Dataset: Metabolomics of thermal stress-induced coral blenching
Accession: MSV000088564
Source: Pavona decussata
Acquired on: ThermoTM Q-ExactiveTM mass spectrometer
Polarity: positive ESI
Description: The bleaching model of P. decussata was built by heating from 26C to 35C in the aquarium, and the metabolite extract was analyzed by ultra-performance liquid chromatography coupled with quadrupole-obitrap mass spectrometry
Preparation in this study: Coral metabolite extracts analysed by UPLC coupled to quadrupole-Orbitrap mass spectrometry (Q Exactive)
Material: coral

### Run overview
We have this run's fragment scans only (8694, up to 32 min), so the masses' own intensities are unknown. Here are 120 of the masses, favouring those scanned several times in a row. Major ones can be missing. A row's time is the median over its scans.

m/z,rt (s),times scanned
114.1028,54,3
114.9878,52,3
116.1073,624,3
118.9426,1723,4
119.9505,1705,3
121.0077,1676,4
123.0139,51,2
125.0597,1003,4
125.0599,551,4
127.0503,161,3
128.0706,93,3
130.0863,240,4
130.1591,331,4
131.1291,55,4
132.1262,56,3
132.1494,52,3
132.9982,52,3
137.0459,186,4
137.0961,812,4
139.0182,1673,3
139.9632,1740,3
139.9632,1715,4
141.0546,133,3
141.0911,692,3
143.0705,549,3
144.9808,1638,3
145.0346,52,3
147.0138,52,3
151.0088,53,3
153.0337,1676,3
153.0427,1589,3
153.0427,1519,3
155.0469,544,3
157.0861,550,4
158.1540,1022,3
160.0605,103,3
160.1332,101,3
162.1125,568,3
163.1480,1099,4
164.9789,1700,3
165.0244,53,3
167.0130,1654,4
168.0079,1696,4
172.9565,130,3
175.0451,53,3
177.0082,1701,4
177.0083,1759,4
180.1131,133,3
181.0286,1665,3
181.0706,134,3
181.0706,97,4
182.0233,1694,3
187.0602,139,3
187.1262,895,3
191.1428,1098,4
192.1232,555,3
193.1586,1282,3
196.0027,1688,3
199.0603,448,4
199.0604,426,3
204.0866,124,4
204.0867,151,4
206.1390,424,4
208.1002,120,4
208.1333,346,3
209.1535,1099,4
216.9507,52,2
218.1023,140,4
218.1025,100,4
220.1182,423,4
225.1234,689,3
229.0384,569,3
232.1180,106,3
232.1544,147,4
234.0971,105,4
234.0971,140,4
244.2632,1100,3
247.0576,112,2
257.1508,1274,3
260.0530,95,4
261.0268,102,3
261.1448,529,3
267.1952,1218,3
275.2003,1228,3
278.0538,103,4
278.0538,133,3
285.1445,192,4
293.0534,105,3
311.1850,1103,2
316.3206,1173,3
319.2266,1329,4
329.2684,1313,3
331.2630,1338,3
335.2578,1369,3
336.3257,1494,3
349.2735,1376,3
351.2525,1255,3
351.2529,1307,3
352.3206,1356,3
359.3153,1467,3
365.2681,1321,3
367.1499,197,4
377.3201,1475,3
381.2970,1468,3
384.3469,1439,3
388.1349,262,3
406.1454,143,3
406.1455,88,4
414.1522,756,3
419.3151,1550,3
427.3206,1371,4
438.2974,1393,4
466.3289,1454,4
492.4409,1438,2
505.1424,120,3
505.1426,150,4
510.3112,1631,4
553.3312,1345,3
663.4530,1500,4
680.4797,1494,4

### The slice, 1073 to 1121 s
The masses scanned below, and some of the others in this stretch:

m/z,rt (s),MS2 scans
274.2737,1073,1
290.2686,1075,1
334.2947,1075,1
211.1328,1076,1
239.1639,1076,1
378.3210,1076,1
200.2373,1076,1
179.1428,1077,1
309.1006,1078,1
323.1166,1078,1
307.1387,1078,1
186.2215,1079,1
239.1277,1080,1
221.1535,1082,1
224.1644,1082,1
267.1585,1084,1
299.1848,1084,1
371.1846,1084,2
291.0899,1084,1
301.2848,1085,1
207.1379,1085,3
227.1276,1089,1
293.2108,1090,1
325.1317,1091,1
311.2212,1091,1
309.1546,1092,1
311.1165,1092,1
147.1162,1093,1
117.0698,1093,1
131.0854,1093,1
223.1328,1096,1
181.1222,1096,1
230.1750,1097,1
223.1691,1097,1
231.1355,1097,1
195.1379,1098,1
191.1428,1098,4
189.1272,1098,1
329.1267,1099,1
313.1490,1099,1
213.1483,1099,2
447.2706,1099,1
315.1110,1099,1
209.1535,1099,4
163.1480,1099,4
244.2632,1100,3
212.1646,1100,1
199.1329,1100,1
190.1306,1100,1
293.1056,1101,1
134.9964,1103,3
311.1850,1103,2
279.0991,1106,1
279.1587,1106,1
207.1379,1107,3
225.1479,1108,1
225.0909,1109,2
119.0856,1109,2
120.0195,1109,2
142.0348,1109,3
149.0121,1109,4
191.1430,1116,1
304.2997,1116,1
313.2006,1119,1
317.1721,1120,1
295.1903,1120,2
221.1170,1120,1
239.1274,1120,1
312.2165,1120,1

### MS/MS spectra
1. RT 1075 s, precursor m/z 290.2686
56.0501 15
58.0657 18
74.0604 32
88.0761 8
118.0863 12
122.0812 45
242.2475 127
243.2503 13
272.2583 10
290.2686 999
Likely formula C16H35NO3 ([M+H]+, ion C16H36NO3+). (p = 0.90). Likely class: Organonitrogen compounds.
Chance of each structure for C16H35NO3 [M+H]+: N,N-bis(2-hydroxyethyl)dodecan-1-amine oxide, CCCCCCCCCCCC[N+]([O-])(CCO)CCO (49%) | not listed (51%)
Peak formulas, by exact mass: 290.2686: C16H36NO3+ precursor | 272.2583: C16H34NO2+ | 242.2475: C15H32NO+ | 122.0812: C4H12NO3+ | 118.0863: C5H12NO2+ | 88.0761: C4H10NO+ | 74.0604: C3H8NO+ | 58.0657: C3H8N+ | 56.0501: C3H6N+

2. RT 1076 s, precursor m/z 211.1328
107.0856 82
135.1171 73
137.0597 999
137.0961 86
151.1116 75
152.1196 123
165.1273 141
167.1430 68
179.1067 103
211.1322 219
Ion formula C12H19O3+; adduct and structure open. (p = 1.00).
Peak formulas, by exact mass: 211.1322: C12H19O3+ precursor | 179.1067: C11H15O2+ | 167.1430: C11H19O+ | 165.1273: C11H17O+ | 151.1116: C10H15O+ | 137.0961: C9H13O+ | 137.0597: C8H9O2+ | 135.1171: C10H15+ | 107.0856: C8H11+

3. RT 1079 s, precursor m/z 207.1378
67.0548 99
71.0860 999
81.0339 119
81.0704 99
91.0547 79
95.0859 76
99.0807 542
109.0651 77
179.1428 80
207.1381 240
Ion formula C13H19O2+; adduct and structure open. (p = 0.99).
Peak formulas, by exact mass: 207.1381: C13H19O2+ precursor | 179.1428: C12H19O+ | 109.0651: C7H9O+ | 99.0807: C6H11O+ | 95.0859: C7H11+ | 91.0547: C7H7+ | 81.0704: C6H9+ | 81.0339: C5H5O+ | 71.0860: C5H11+ | 67.0548: C5H7+

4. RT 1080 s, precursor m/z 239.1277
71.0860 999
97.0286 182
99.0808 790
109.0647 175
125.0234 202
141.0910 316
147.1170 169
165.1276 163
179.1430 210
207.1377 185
Ion formula C13H19O4+; adduct and structure open. (p = 0.99).
Peak formulas, by exact mass: 165.1276: C11H17O+ | 147.1170: C11H15+ | 141.0910: C8H13O2+ | 125.0234: C6H5O3+ | 109.0647: C7H9O+ | 99.0808: C6H11O+ | 97.0286: C5H5O2+ | 71.0860: C5H11+

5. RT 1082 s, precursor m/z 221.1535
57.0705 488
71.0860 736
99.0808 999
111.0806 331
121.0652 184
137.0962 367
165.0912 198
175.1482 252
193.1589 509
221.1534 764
Ion formula C14H21O2+; adduct and structure open. (p = 0.98).
Peak formulas, by exact mass: 221.1534: C14H21O2+ precursor | 193.1589: C13H21O+ | 175.1482: C13H19+ | 165.0912: C10H13O2+ | 137.0962: C9H13O+ | 121.0652: C8H9O+ | 111.0806: C7H11O+ | 99.0808: C6H11O+ | 71.0860: C5H11+ | 57.0705: C4H9+

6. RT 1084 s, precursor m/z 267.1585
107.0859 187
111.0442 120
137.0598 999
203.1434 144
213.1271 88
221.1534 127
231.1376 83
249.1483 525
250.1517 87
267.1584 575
Ion formula C15H23O4+; adduct and structure open. (p = 1.00).
Peak formulas, by exact mass: 267.1584: C15H23O4+ precursor | 249.1483: C15H21O3+ | 231.1376: C15H19O2+ | 221.1534: C14H21O2+ | 213.1271: C15H17O+ | 203.1434: C14H19O+ | 137.0598: C8H9O2+ | 111.0442: C6H7O2+ | 107.0859: C8H11+

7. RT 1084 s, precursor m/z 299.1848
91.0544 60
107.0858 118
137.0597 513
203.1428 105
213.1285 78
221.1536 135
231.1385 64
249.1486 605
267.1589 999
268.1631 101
Likely formula C16H26O5 ([M+H]+, ion C16H27O5+). (p = 0.94).
Chance of each structure for C16H26O5 [M+H]+: 9-(2-methoxy-3,4-dimethyl-5-oxofuran-2-yl)nonanoic acid, COC1(CCCCCCCCC(=O)O)OC(=O)C(C)=C1C (in silico) (13%) | not listed (87%)
Peak formulas, by exact mass: 267.1589: C15H23O4+ | 249.1486: C15H21O3+ | 231.1385: C15H19O2+ | 221.1536: C14H21O2+ | 213.1285: C15H17O+ | 203.1428: C14H19O+ | 137.0597: C8H9O2+ | 107.0858: C8H11+ | 91.0544: C7H7+

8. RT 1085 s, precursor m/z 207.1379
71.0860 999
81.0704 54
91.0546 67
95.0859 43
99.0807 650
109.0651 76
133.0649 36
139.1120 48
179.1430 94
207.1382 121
Ion formula C13H19O2+; adduct and structure open. (p = 0.99).
Peak formulas, by exact mass: 207.1382: C13H19O2+ precursor | 179.1430: C12H19O+ | 139.1120: C9H15O+ | 109.0651: C7H9O+ | 99.0807: C6H11O+ | 95.0859: C7H11+ | 91.0546: C7H7+ | 81.0704: C6H9+ | 71.0860: C5H11+

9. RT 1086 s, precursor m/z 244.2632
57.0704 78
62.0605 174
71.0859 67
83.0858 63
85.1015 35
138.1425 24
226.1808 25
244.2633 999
Ion formula C15H34NO+; adduct and structure open. (p = 1.00).
Peak formulas, by exact mass: 244.2633: C15H34NO+ precursor | 85.1015: C6H13+ | 83.0858: C6H11+ | 71.0859: C5H11+ | 62.0605: C2H8NO+ | 57.0704: C4H9+

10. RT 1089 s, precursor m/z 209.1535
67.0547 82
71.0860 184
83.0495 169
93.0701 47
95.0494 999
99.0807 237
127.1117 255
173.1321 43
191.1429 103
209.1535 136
Ion formula C13H21O2+; adduct and structure open. (p = 0.99).
Peak formulas, by exact mass: 209.1535: C13H21O2+ precursor | 191.1429: C13H19O+ | 173.1321: C13H17+ | 127.1117: C8H15O+ | 99.0807: C6H11O+ | 95.0494: C6H7O+ | 93.0701: C7H9+ | 83.0495: C5H7O+ | 71.0860: C5H11+ | 67.0547: C5H7+

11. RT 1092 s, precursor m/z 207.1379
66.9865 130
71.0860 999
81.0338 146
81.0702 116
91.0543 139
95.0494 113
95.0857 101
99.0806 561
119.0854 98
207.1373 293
Ion formula C13H19O2+; adduct and structure open. (p = 0.99).
Peak formulas, by exact mass: 207.1373: C13H19O2+ precursor | 119.0854: C9H11+ | 99.0806: C6H11O+ | 95.0857: C7H11+ | 95.0494: C6H7O+ | 91.0543: C7H7+ | 81.0702: C6H9+ | 81.0338: C5H5O+ | 71.0860: C5H11+

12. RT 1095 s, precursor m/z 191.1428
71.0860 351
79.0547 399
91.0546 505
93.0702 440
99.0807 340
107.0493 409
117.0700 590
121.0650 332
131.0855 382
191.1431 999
Ion formula C13H19O+; adduct and structure open. (p = 1.00).
Peak formulas, by exact mass: 191.1431: C13H19O+ precursor | 131.0855: C10H11+ | 121.0650: C8H9O+ | 117.0700: C9H9+ | 107.0493: C7H7O+ | 99.0807: C6H11O+ | 93.0702: C7H9+ | 91.0546: C7H7+ | 79.0547: C6H7+ | 71.0860: C5H11+

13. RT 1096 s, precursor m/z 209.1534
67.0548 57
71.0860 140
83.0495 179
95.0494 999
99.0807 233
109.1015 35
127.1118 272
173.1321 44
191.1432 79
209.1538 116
Ion formula C13H21O2+; adduct and structure open. (p = 0.99).
Peak formulas, by exact mass: 209.1538: C13H21O2+ precursor | 191.1432: C13H19O+ | 173.1321: C13H17+ | 127.1118: C8H15O+ | 99.0807: C6H11O+ | 95.0494: C6H7O+ | 83.0495: C5H7O+ | 71.0860: C5H11+ | 67.0548: C5H7+

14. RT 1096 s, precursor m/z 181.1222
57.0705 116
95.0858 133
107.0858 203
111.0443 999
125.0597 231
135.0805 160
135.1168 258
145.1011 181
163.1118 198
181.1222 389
Ion formula C11H17O2+; adduct and structure open. (p = 1.00).
Peak formulas, by exact mass: 181.1222: C11H17O2+ precursor | 163.1118: C11H15O+ | 145.1011: C11H13+ | 135.1168: C10H15+ | 135.0805: C9H11O+ | 125.0597: C7H9O2+ | 111.0443: C6H7O2+ | 107.0858: C8H11+ | 95.0858: C7H11+ | 57.0705: C4H9+

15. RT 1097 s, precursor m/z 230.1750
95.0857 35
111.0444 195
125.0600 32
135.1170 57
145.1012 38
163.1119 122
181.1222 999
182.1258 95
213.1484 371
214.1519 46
Likely formula C12H20O3 ([M+NH4]+, ion C12H24NO3+). (p = 0.98).
Peak formulas, by exact mass: 213.1484: C12H21O3+ | 181.1222: C11H17O2+ | 163.1119: C11H15O+ | 135.1170: C10H15+ | 111.0444: C6H7O2+

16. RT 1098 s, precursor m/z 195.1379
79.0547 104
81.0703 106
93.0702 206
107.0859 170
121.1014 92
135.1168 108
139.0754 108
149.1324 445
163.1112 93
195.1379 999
Ion formula C12H19O2+; adduct and structure open. (p = 1.00).
Peak formulas, by exact mass: 195.1379: C12H19O2+ precursor | 163.1112: C11H15O+ | 149.1324: C11H17+ | 139.0754: C8H11O2+ | 135.1168: C10H15+ | 121.1014: C9H13+ | 107.0859: C8H11+ | 93.0702: C7H9+ | 81.0703: C6H9+ | 79.0547: C6H7+

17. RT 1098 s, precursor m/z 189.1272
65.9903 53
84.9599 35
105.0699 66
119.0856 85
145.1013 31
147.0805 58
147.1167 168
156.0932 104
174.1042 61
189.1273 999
Ion formula C13H17O+; adduct and structure open. (p = 1.00).
Peak formulas, by exact mass: 189.1273: C13H17O+ precursor | 174.1042: C12H14O+• | 156.0932: C12H12+• | 147.1167: C11H15+ | 147.0805: C10H11O+ | 145.1013: C11H13+ | 119.0856: C9H11+ | 105.0699: C8H9+

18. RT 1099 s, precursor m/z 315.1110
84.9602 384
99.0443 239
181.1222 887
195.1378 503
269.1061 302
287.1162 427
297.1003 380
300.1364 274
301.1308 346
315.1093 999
Precursor loses H2O to 297.1003, CO to 287.1162, CH2O2 to 269.1061. Small ions: 99.0443 C5H7O2+. No formula scored well. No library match.

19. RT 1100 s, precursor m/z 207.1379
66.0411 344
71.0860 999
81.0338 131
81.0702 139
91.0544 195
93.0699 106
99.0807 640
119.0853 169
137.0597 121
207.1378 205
Ion formula C13H19O2+; adduct and structure open. (p = 0.99).
Peak formulas, by exact mass: 207.1378: C13H19O2+ precursor | 137.0597: C8H9O2+ | 119.0853: C9H11+ | 99.0807: C6H11O+ | 93.0699: C7H9+ | 91.0544: C7H7+ | 81.0702: C6H9+ | 81.0338: C5H5O+ | 71.0860: C5H11+

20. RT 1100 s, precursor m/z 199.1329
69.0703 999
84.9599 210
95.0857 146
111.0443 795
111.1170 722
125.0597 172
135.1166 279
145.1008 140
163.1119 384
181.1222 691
Ion formula C11H19O3+; adduct and structure open. (p = 1.00).
Peak formulas, by exact mass: 181.1222: C11H17O2+ | 163.1119: C11H15O+ | 145.1008: C11H13+ | 135.1166: C10H15+ | 125.0597: C7H9O2+ | 111.1170: C8H15+ | 111.0443: C6H7O2+ | 95.0857: C7H11+ | 69.0703: C5H9+

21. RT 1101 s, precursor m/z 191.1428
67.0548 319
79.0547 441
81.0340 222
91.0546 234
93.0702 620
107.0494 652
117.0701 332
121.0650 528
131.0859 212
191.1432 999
Ion formula C13H19O+; adduct and structure open. (p = 1.00).
Peak formulas, by exact mass: 191.1432: C13H19O+ precursor | 131.0859: C10H11+ | 121.0650: C8H9O+ | 117.0701: C9H9+ | 107.0494: C7H7O+ | 93.0702: C7H9+ | 91.0546: C7H7+ | 81.0340: C5H5O+ | 79.0547: C6H7+ | 67.0548: C5H7+

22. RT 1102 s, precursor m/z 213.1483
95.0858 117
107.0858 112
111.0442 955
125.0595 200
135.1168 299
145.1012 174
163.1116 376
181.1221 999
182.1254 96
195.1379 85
Appears at about the same time as scan 15, and together they fit one molecule, C12H20O3, as [M+NH4]+ there and [M+H]+ here. So this ion is probably C12H21O3+.
Peak formulas, by exact mass: 195.1379: C12H19O2+ | 181.1221: C11H17O2+ | 163.1116: C11H15O+ | 145.1012: C11H13+ | 135.1168: C10H15+ | 125.0595: C7H9O2+ | 111.0442: C6H7O2+ | 107.0858: C8H11+ | 95.0858: C7H11+

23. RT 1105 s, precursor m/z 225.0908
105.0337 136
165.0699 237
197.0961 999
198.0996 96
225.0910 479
Tentatively methyl 2-hydroxy-2,2-diphenylacetate, COC(=O)C(O)(c1ccccc1)c1ccccc1 (C15H14O3, [M+H-H2O]+). (p = 0.68).
Chance of each structure for C15H14O3 [M+H-H2O]+: methyl 2-hydroxy-2,2-diphenylacetate, COC(=O)C(O)(c1ccccc1)c1ccccc1 (68%) | not listed (32%)
Peak formulas, by exact mass: 225.0910: C15H13O2+ precursor | 197.0961: C14H13O+ | 165.0699: C13H9+ | 105.0337: C7H5O+

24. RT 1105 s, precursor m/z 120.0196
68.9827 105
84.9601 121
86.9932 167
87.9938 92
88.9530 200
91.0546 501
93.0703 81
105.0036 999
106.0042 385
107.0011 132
No formula scored well. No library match.

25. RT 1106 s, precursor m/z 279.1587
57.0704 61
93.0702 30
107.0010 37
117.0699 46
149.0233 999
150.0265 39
Likely formula C16H22O4 ([M+H]+, ion C16H23O4+). (p = 0.99). Likely class: Benzene and substituted derivatives.
Peak formulas, by exact mass: 149.0233: C8H5O3+ | 117.0699: C9H9+ | 57.0704: C4H9+

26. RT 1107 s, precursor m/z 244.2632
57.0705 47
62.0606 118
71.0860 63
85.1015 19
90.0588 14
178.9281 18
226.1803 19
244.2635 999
Likely formula C15H33NO ([M+H]+, ion C15H34NO+). (p = 0.97).
Chance of each structure for C15H33NO [M+H]+: 2-(tridecan-2-ylamino)ethanol, CCCCCCCCCCCC(C)NCCO (15%) | not listed (85%)
Peak formulas, by exact mass: 244.2635: C15H34NO+ precursor | 85.1015: C6H13+ | 71.0860: C5H11+ | 62.0606: C2H8NO+ | 57.0705: C4H9+

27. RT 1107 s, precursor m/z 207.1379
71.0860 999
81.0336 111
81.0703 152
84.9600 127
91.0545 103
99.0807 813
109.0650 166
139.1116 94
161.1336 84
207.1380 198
Ion formula C13H19O2+; adduct and structure open. (p = 0.99).
Peak formulas, by exact mass: 207.1380: C13H19O2+ precursor | 161.1336: C12H17+ | 139.1116: C9H15O+ | 109.0650: C7H9O+ | 99.0807: C6H11O+ | 91.0545: C7H7+ | 81.0703: C6H9+ | 81.0336: C5H5O+ | 71.0860: C5H11+

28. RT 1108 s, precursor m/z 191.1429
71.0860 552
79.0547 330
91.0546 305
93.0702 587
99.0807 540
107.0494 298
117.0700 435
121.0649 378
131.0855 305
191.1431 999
Ion formula C13H19O+; adduct and structure open. (p = 1.00).
Peak formulas, by exact mass: 191.1431: C13H19O+ precursor | 131.0855: C10H11+ | 121.0649: C8H9O+ | 117.0700: C9H9+ | 107.0494: C7H7O+ | 99.0807: C6H11O+ | 93.0702: C7H9+ | 91.0546: C7H7+ | 79.0547: C6H7+ | 71.0860: C5H11+

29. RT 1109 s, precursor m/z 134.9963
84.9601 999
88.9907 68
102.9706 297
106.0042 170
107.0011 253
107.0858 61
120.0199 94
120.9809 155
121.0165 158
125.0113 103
Reads as metal adduct ion. (p = 0.83)

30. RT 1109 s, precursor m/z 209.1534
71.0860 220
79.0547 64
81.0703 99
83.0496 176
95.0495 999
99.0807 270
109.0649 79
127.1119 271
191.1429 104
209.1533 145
Ion formula C13H21O2+; adduct and structure open. (p = 0.99).
Peak formulas, by exact mass: 209.1533: C13H21O2+ precursor | 191.1429: C13H19O+ | 127.1119: C8H15O+ | 109.0649: C7H9O+ | 99.0807: C6H11O+ | 95.0495: C6H7O+ | 83.0496: C5H7O+ | 81.0703: C6H9+ | 79.0547: C6H7+ | 71.0860: C5H11+

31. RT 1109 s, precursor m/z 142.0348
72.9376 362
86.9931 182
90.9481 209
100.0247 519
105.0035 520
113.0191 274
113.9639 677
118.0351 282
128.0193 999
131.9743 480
Precursor loses C2H2O to 100.0247. No formula scored well. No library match.

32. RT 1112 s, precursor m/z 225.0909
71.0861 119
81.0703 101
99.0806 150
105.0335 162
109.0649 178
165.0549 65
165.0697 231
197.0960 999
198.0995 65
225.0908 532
Ion formula C15H13O2+; adduct and structure open. (p = 1.00).
Peak formulas, by exact mass: 225.0908: C15H13O2+ precursor | 197.0960: C14H13O+ | 165.0697: C13H9+ | 109.0649: C7H9O+ | 105.0335: C7H5O+

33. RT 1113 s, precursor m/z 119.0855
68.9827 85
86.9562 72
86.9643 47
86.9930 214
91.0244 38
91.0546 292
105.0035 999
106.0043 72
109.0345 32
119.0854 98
Ion formula C9H11+; adduct and structure open. May be an in-source fragment. Much of the strong signal is not assigned to this ion.

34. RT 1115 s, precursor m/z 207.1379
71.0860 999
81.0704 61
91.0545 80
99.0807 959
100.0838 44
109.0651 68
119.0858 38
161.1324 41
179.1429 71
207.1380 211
Ion formula C13H19O2+; adduct and structure open. (p = 0.99).
Peak formulas, by exact mass: 207.1380: C13H19O2+ precursor | 179.1429: C12H19O+ | 161.1324: C12H17+ | 109.0651: C7H9O+ | 99.0807: C6H11O+ | 91.0545: C7H7+ | 81.0704: C6H9+ | 71.0860: C5H11+

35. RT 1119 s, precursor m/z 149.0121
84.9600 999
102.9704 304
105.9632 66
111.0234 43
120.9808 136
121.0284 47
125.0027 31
Likely calcium adduct ion: CaC3H9O4+. (p = 0.72)

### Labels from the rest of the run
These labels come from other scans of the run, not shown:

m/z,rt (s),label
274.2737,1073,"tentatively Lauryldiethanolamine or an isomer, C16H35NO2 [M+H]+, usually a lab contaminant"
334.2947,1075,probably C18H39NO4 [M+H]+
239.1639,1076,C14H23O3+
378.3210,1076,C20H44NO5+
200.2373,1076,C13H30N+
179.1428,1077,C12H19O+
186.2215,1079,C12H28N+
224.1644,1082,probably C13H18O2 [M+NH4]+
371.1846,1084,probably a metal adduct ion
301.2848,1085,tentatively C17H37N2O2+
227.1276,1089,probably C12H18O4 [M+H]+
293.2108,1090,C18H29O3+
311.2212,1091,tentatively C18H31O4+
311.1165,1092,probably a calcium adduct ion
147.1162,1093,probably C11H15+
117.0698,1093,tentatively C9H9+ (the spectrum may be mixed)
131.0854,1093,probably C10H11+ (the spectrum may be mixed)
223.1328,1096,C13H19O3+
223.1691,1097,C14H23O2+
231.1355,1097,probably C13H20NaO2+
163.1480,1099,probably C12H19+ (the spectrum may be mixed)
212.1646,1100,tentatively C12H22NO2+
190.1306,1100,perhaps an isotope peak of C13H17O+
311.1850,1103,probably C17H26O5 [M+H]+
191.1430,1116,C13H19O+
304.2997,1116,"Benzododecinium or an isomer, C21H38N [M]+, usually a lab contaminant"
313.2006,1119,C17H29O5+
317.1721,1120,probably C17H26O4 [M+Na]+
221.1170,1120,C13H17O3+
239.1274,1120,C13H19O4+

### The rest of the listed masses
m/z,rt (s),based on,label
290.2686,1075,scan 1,probably C16H35NO3 [M+H]+
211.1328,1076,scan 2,C12H19O3+
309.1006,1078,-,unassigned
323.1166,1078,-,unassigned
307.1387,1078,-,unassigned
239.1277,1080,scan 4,C13H19O4+
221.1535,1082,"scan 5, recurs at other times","C14H21O2+ (perhaps background, or a peak's tail)"
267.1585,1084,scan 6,C15H23O4+
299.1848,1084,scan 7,probably C16H26O5 [M+H]+
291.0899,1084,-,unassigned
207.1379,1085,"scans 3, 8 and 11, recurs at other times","C13H19O2+ (perhaps background, or a peak's tail)"
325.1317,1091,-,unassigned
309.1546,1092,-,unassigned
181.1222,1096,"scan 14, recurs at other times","C11H17O2+ (perhaps background, or a peak's tail)"
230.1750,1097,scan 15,probably C12H20O3 [M+NH4]+
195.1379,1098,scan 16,C12H19O2+
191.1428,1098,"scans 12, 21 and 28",C13H19O+
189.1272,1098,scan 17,C13H17O+
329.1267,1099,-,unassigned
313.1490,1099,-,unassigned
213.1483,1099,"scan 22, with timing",probably [M+H]+ of the molecule that gives 230.1750 (C12H20O3)
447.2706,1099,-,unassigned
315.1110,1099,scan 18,unassigned
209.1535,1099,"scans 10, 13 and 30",C13H21O2+
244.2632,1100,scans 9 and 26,probably C15H33NO [M+H]+
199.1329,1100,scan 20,C11H19O3+
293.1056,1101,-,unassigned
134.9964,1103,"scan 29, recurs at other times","probably a metal adduct ion (perhaps background, or a peak's tail)"
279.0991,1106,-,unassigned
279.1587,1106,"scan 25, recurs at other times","probably C16H22O4 [M+H]+ (perhaps background, or a peak's tail)"
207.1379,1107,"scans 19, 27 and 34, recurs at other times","C13H19O2+ (perhaps background, or a peak's tail)"
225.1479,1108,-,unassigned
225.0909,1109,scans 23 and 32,"tentatively methyl 2-hydroxy-2,2-diphenylacetate, C15H14O3 [M+H-H2O]+"
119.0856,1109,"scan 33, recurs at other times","probably C9H11+ (the spectrum may be mixed) (perhaps background, or a peak's tail)"
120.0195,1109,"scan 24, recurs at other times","unassigned (perhaps background, or a peak's tail)"
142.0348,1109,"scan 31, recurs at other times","unassigned (perhaps background, or a peak's tail)"
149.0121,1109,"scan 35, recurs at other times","probably a calcium adduct ion (perhaps background, or a peak's tail)"
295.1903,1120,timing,probably [M+H]+ of the molecule that gives 317.1721 (C17H26O4)
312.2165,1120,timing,probably [M+NH4]+ of the molecule that gives 317.1721 (C17H26O4)

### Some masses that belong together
- At 1097 s, 2 masses probably come from one molecule, C12H20O3: 230.1750 [M+NH4]+ and 213.1483 [M+H]+.
- At 1120 s, 3 masses probably come from one molecule, C17H26O4: 317.1721 [M+Na]+, 295.1903 [M+H]+ and 312.2165 [M+NH4]+.